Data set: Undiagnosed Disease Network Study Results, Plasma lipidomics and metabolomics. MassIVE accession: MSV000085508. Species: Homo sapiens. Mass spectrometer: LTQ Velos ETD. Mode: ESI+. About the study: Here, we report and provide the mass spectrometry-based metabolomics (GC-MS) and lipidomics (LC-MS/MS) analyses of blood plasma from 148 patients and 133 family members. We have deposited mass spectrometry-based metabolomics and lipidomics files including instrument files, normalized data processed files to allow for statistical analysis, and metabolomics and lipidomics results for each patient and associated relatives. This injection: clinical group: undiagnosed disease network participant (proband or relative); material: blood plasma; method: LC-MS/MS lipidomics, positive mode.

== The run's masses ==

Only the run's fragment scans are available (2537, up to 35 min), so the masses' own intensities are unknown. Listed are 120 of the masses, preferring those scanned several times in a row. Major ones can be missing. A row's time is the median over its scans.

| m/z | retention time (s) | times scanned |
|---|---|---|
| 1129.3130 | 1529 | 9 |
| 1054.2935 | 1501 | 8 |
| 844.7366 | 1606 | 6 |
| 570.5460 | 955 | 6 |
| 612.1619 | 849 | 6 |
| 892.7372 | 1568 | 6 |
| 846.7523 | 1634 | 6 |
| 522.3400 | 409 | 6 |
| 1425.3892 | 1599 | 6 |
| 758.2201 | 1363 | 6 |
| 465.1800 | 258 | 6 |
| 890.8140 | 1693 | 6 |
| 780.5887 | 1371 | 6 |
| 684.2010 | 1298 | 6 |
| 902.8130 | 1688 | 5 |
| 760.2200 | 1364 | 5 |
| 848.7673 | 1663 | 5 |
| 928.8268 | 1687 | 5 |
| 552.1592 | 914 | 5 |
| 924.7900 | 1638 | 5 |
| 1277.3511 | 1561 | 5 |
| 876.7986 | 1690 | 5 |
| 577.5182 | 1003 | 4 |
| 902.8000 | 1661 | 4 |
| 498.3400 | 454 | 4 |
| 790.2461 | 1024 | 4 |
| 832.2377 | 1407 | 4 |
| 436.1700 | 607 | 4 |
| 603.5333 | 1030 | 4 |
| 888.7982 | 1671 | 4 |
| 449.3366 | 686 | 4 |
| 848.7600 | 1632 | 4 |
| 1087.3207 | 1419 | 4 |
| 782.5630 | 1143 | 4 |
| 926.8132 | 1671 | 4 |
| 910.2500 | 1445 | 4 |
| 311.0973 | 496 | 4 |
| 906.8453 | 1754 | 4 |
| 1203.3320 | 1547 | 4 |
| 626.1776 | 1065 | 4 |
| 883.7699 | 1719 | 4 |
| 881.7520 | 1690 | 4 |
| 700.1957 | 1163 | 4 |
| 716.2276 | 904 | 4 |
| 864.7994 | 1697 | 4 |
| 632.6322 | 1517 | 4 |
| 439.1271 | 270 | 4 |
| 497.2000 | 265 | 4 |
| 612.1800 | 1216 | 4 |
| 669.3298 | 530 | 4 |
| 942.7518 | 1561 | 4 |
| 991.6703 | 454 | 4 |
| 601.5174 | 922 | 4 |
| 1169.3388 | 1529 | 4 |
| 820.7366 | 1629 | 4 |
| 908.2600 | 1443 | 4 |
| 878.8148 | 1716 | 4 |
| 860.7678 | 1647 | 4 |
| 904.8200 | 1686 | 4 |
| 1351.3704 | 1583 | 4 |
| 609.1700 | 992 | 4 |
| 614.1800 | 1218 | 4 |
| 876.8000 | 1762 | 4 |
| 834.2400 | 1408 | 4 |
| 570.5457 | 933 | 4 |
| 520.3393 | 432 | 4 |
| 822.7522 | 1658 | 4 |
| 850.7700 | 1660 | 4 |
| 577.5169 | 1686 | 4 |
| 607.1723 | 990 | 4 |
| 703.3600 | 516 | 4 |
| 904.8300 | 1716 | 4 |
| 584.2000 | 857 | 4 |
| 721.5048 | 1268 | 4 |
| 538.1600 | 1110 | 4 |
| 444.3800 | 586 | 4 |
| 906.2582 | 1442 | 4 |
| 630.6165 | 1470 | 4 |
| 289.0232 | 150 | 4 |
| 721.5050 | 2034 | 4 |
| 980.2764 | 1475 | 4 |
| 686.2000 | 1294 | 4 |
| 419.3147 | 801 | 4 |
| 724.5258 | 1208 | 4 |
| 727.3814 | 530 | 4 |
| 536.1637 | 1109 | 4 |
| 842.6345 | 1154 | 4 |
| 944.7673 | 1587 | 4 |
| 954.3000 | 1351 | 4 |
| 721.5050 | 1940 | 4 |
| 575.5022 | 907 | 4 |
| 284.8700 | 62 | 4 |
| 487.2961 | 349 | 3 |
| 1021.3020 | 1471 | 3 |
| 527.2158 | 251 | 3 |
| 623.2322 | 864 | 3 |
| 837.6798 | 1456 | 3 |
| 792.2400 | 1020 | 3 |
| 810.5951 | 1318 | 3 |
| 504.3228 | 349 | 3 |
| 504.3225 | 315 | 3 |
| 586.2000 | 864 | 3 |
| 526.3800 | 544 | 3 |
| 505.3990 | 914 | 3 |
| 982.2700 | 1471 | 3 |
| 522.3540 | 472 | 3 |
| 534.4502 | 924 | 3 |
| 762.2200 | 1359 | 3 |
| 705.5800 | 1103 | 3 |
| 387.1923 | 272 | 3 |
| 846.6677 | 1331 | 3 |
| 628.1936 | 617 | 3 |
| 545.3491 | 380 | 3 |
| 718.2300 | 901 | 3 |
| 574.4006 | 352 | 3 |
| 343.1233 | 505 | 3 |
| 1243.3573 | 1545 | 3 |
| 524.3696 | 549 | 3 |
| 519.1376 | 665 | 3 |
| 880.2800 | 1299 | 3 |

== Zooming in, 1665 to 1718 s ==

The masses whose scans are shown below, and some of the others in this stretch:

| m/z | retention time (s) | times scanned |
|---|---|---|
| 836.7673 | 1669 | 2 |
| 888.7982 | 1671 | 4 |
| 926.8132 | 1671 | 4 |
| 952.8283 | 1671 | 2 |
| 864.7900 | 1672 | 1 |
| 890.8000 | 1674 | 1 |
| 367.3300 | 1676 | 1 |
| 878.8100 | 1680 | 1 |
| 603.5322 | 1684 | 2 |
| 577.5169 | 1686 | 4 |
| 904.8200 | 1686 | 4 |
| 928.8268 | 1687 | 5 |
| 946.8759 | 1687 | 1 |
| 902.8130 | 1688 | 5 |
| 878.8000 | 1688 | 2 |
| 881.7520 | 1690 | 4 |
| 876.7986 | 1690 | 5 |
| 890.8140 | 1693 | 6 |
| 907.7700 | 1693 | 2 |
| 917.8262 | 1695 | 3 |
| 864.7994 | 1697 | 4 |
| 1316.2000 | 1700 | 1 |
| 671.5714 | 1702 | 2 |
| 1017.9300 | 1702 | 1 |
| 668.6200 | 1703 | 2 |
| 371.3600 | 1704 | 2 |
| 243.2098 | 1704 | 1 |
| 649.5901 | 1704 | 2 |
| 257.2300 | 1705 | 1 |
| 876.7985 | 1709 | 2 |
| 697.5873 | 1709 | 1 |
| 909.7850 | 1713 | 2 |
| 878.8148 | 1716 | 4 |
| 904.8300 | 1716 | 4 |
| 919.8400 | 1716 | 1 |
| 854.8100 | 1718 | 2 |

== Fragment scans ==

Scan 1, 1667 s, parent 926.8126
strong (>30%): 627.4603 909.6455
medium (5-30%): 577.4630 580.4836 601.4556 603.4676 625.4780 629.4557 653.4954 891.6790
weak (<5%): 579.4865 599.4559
Best ion formula, uncertain: C59H108NO6+. This scan alone may not settle the call. Much of the strong signal is not assigned to this ion.

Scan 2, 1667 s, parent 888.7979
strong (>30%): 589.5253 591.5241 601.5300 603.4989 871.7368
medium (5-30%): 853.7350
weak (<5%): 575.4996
Composition C56H106NO6+; not identified further.

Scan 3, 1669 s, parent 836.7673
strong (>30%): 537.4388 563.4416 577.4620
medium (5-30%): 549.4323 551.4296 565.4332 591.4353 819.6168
Composition C52H102NO6+; not identified further. This scan alone may not settle the call. Much of the strong signal is not assigned to this ion.

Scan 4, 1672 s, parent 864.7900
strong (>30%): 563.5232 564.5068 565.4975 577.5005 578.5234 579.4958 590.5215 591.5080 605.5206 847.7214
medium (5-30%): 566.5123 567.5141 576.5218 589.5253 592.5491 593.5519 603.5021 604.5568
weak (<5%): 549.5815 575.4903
Best ion formula, uncertain: C54H104NO6+. The selected precursor is its M+2 isotope peak.

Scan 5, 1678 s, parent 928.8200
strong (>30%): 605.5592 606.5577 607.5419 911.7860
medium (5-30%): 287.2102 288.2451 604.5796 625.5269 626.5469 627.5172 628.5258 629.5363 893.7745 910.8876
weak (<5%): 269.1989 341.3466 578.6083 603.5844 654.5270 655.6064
Best ion formula, uncertain: C59H108NO6+. The selected precursor is its M+2 isotope peak.

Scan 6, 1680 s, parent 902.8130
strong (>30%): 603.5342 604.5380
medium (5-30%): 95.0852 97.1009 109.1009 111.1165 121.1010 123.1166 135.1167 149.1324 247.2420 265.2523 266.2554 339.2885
[M+NH4]+ of TG 54:3, C57H104O6 (rule-based lipid annotation). Sum composition; the individual chains are not resolved.
Fragment ions: 95.0852 C7H11+; 97.1009 C7H13+; 109.1009 C8H13+; 111.1165 C8H15+; 121.1010 C9H13+; 123.1166 C9H15+; 135.1167 C10H15+; 149.1324 C11H17+; 247.2420 C18H31+; 265.2523 C18H33O+; 339.2885 C21H39O3+; 603.5342 C39H71O4+

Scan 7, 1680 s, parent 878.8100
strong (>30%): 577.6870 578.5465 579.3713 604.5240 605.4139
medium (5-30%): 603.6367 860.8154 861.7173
Best ion formula, uncertain: C55H106NO6+. The selected precursor is its M+2 isotope peak.

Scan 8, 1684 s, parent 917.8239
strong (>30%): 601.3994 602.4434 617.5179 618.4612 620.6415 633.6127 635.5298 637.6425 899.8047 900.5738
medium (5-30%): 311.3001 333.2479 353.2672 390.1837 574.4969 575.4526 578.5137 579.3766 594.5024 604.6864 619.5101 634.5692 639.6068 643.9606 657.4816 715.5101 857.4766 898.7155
Best ion formula, uncertain: C57H109N2O6+. This scan alone may not settle the call.

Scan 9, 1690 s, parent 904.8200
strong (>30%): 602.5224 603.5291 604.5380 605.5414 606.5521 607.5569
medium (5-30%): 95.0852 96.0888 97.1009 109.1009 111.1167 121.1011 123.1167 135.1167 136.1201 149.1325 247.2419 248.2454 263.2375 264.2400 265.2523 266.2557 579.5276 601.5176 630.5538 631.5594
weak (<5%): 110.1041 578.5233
Best ion formula, uncertain: C57H108NO6+. The selected precursor is its M+2 isotope peak.

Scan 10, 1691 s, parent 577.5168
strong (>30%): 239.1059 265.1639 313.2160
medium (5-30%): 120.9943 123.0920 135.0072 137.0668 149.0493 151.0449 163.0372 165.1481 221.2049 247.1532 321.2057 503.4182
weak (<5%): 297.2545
Composition C37H69O4+; not identified further. This scan alone may not settle the call.

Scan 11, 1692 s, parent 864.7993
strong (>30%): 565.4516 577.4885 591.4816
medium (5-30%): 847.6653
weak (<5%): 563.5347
Composition C54H106NO6+; not identified further. This scan alone may not settle the call. Much of the strong signal is not assigned to this ion.

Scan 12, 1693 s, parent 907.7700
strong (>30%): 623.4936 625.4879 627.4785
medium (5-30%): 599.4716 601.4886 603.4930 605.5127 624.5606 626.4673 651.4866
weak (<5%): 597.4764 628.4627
This mass peaks at the same time as that of scan 6, and together they fit one molecule, C57H104O6, as [M+NH4]+ there and [M+Na]+ here. The ion is then C57H104NaO6+.

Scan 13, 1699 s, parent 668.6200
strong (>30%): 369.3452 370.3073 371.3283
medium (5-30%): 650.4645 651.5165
Best ion formula, uncertain: C41H82NO5+. This scan alone may not settle the call.

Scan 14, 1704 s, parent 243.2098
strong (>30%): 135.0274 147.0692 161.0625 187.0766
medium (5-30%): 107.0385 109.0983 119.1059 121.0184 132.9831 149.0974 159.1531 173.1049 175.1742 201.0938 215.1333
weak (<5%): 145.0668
Composition C18H27+; not identified further. This scan alone may not settle the call. Much of the strong signal is not assigned to this ion.

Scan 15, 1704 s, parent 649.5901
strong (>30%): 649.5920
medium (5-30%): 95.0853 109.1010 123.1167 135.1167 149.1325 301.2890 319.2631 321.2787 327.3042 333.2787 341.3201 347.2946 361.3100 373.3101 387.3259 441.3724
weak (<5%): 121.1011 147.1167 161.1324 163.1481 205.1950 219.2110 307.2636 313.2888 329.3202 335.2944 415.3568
Best ion formula, uncertain: C45H77O2+.
Fragment ions: 95.0853 C7H11+; 109.1010 C8H13+; 121.1011 C9H13+; 123.1167 C9H15+; 135.1167 C10H15+; 147.1167 C11H15+; 149.1325 C11H17+; 161.1324 C12H17+; 163.1481 C12H19+; 205.1950 C15H25+; 219.2110 C16H27+; 301.2890 C22H37+; 307.2636 C20H35O2+; 313.2888 C23H37+; 319.2631 C21H35O2+; 321.2787 C21H37O2+; 327.3042 C24H39+; 329.3202 C24H41+; 333.2787 C22H37O2+; 335.2944 C22H39O2+; 341.3201 C25H41+; 347.2946 C23H39O2+; 361.3100 C24H41O2+; 373.3101 C25H41O2+; 387.3259 C26H43O2+; 415.3568 C28H47O2+; 441.3724 C30H49O2+; 649.5920 C45H77O2+ precursor

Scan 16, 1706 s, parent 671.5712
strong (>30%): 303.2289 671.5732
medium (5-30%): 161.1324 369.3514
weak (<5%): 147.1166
[M+Na]+ of CE 18:2, C45H76O2; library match, given at the level the spectrum supports.
Fragment ions: 161.1324 C12H17+; 303.2289 C18H32NaO2+; 369.3514 C27H45+; 671.5732 C45H76NaO2+ precursor

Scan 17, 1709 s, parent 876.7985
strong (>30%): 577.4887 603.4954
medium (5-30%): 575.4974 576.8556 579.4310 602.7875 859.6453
Best ion formula, uncertain: C55H106NO6+. This scan alone may not settle the call. Much of the strong signal is not assigned to this ion.

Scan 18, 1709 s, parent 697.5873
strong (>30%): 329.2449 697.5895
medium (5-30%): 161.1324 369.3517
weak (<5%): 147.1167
Likely formula C47H78O2 ([M+Na]+, ion C47H78NaO2+).
Fragment ions: 147.1167 C11H15+; 161.1324 C12H17+; 329.2449 C20H34NaO2+; 369.3517 C27H45+; 697.5895 C47H78NaO2+ precursor

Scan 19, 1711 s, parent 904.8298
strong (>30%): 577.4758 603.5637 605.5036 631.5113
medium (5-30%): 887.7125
Best ion formula, uncertain: C57H110NO6+.

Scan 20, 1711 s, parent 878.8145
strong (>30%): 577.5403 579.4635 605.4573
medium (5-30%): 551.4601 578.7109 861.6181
Best ion formula, uncertain: C55H108NO6+. Much of the strong signal is not assigned to this ion.

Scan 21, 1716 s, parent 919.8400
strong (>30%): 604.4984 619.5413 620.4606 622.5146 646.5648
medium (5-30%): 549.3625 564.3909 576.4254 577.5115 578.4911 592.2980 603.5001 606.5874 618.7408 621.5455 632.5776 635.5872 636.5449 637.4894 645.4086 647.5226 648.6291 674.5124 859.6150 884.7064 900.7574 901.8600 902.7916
Best ion formula, uncertain: C57H111N2O6+. This ion alone may not settle the call.

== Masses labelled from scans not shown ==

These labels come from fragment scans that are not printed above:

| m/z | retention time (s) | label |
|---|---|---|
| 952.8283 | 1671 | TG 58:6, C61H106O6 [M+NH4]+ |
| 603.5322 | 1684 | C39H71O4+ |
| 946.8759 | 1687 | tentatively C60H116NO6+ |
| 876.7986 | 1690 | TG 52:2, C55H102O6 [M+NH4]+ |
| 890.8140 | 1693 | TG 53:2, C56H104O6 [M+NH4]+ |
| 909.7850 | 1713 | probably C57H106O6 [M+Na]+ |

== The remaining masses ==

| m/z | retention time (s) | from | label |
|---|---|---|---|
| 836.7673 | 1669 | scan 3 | probably C52H102NO6+ (the spectrum may be mixed) |
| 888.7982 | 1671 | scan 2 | probably C56H106NO6+ |
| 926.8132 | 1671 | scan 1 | tentatively C59H108NO6+ (the spectrum may be mixed) |
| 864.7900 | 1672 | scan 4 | perhaps an isotope peak of C54H104NO6+ |
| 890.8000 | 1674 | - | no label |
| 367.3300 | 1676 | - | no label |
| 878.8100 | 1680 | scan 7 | perhaps an isotope peak of C55H106NO6+ |
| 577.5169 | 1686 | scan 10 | probably C37H69O4+ |
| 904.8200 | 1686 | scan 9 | perhaps an isotope peak of C57H108NO6+ |
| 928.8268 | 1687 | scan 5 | perhaps an isotope peak of C59H108NO6+ |
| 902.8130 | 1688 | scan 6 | TG 54:3, C57H104O6 [M+NH4]+ |
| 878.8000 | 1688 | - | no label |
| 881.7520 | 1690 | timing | probably [M+Na]+ of the molecule that gives 876.7986 (TG 52:2) |
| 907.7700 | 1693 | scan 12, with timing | probably [M+Na]+ of the molecule that gives 902.8130 (TG 54:3) |
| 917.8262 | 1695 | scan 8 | tentatively C57H109N2O6+ |
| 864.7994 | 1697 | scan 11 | probably C54H106NO6+ (the spectrum may be mixed) |
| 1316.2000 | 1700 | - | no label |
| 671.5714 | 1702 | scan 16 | putatively CE 18:2, C45H76O2 [M+Na]+ |
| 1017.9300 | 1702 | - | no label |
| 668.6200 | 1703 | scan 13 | tentatively C41H82NO5+ |
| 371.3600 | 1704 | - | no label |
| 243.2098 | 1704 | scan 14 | probably C18H27+ (the spectrum may be mixed) |
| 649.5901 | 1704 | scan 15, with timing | probably [M+H]+ of the molecule that gives 671.5714 (putatively CE 18:2) |
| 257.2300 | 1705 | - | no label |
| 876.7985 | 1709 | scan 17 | tentatively C55H106NO6+ (the spectrum may be mixed) |
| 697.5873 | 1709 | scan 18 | probably C47H78O2 [M+Na]+ |
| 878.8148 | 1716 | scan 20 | tentatively C55H108NO6+ (the spectrum may be mixed) |
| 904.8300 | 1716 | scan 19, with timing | probably [M+NH4]+ of the molecule that gives 909.7850 (C57H106O6) |
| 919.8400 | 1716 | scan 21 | tentatively C57H111N2O6+ |
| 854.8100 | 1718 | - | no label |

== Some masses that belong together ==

- At 1688 s, 2 masses probably come from one molecule, TG 54:3 (C57H104O6): 902.8130 [M+NH4]+ and 907.7700 [M+Na]+.
- At 1690 s, 2 masses probably come from one molecule, TG 52:2 (C55H102O6): 876.7986 [M+NH4]+ and 881.7520 [M+Na]+.
- At 1702 s, 2 masses probably come from one molecule, putatively CE 18:2 (C45H76O2): 671.5714 [M+Na]+ and 649.5901 [M+H]+.
- At 1713 s, 2 masses probably come from one molecule, C57H106O6: 909.7850 [M+Na]+ and 904.8300 [M+NH4]+.